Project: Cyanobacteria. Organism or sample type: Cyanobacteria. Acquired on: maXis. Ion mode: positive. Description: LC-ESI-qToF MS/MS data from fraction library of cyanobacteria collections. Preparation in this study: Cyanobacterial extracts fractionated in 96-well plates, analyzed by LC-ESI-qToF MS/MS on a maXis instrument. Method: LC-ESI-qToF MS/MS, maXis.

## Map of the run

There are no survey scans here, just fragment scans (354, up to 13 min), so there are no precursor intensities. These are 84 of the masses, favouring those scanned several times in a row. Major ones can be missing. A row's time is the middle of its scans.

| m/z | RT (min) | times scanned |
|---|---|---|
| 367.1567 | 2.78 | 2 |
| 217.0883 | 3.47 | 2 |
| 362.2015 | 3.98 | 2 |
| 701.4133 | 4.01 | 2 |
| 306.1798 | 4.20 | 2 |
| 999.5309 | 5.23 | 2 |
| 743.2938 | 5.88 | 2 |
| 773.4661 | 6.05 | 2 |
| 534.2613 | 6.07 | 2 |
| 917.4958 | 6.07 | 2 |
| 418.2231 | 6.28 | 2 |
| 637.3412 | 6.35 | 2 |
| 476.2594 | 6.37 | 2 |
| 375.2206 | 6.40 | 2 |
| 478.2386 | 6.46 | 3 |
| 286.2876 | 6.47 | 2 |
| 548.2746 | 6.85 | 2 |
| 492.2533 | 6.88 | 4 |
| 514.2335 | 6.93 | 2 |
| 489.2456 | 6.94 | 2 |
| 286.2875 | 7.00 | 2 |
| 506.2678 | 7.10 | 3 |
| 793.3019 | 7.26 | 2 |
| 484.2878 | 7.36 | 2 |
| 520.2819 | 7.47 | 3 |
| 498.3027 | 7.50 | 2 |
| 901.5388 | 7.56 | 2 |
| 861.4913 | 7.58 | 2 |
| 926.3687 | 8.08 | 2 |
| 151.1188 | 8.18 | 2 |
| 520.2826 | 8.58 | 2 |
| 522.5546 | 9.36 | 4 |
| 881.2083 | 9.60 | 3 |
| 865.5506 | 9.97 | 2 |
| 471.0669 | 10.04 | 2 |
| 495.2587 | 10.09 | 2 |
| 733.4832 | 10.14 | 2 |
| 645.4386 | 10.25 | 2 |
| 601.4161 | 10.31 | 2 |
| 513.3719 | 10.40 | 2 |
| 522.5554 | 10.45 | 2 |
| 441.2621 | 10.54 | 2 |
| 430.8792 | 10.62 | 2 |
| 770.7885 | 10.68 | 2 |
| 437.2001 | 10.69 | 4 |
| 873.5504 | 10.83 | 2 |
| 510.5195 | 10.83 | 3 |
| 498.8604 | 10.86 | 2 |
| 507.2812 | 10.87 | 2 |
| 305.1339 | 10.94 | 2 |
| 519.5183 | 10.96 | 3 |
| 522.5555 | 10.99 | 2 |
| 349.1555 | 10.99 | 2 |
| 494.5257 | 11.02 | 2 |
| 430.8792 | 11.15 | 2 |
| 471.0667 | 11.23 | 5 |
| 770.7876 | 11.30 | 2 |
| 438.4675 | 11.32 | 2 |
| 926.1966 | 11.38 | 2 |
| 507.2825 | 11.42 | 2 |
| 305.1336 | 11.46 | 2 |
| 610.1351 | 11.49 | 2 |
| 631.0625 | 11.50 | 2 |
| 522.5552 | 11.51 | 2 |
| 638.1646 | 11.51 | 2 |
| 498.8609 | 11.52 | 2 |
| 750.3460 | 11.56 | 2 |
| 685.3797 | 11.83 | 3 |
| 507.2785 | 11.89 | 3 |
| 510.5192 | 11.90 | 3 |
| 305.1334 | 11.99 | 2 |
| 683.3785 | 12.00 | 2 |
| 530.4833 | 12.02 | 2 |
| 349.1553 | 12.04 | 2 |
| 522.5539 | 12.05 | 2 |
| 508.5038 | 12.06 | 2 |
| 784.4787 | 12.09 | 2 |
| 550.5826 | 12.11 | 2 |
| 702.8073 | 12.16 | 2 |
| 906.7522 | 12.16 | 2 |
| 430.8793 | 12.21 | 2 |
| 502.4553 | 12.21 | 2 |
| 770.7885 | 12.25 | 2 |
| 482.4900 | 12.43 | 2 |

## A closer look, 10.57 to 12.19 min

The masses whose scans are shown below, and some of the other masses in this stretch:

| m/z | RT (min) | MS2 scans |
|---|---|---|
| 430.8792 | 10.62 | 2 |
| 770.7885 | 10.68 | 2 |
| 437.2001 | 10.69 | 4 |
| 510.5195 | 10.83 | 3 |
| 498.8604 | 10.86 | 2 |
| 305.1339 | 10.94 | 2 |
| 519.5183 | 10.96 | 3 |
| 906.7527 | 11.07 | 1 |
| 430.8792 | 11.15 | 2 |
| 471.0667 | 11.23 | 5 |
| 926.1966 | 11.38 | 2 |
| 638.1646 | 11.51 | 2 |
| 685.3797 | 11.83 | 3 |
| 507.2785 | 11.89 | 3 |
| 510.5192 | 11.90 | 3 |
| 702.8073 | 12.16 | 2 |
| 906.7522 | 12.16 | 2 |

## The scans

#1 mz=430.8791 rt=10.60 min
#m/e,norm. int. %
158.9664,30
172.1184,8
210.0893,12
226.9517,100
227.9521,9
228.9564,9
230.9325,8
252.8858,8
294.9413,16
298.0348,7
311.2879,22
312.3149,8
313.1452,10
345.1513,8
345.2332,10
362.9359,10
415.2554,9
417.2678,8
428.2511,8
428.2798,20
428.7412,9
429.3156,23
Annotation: Likely inorganic or metal-containing ion. A better scan would help confirm this. Estimated probability 0.63.

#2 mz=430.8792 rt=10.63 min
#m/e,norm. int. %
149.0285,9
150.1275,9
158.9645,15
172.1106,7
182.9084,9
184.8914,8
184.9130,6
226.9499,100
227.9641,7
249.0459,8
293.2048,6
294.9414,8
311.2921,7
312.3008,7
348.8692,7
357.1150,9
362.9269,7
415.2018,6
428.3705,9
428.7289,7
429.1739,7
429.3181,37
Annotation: Likely inorganic or metal-containing ion. A better scan would help confirm this. Estimated probability 0.63.

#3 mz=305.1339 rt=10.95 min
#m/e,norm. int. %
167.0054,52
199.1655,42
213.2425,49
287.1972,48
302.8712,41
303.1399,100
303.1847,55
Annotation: Tentative composition C24H17+. May be an in-source fragment.

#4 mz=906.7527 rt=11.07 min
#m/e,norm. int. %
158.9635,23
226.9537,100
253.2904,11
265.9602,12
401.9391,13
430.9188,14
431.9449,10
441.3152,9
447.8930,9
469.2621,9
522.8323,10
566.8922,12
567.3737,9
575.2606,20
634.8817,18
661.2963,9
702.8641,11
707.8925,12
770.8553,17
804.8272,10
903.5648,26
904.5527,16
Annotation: Tentative composition C58H100NO6+. Some main peaks are unassigned, so the spectrum may be mixed.

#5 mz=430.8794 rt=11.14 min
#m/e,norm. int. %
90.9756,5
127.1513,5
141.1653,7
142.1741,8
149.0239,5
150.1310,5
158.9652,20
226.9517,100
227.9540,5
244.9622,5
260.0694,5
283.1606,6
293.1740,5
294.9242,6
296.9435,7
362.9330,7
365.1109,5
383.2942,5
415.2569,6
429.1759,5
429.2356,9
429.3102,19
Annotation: Likely inorganic or metal-containing ion. A better scan would help confirm this. Estimated probability 0.54.

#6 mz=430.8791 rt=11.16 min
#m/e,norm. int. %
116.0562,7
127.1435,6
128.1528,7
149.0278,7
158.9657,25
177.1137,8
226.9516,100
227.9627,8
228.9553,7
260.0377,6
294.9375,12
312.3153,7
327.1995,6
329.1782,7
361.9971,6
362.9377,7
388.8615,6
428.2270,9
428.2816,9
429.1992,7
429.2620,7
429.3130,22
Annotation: Likely inorganic or metal-containing ion. A better scan would help confirm this. Estimated probability 0.57.

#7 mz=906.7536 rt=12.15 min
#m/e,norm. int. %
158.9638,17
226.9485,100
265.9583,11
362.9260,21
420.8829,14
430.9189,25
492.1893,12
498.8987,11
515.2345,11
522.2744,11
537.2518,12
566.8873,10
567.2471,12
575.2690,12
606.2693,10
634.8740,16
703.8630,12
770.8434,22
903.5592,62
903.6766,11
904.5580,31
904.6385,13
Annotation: Tentative composition C58H100NO6+. Some main peaks are unassigned, so the spectrum may be mixed.

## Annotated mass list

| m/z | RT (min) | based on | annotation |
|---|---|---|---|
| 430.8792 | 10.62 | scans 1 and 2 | probably an inorganic or metal-containing ion |
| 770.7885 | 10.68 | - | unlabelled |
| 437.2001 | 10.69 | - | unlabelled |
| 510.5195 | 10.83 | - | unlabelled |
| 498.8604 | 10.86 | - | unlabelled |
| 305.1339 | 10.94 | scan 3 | tentatively C24H17+ |
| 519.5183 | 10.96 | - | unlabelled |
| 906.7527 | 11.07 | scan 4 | tentatively C58H100NO6+ (the spectrum may be mixed) |
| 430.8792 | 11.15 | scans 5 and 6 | probably an inorganic or metal-containing ion |
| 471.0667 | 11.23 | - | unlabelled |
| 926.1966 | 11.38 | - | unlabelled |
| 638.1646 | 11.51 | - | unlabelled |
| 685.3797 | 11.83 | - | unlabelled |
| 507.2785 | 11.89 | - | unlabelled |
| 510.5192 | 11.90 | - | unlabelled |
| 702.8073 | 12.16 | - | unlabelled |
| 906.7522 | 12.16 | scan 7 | tentatively C58H100NO6+ (the spectrum may be mixed) |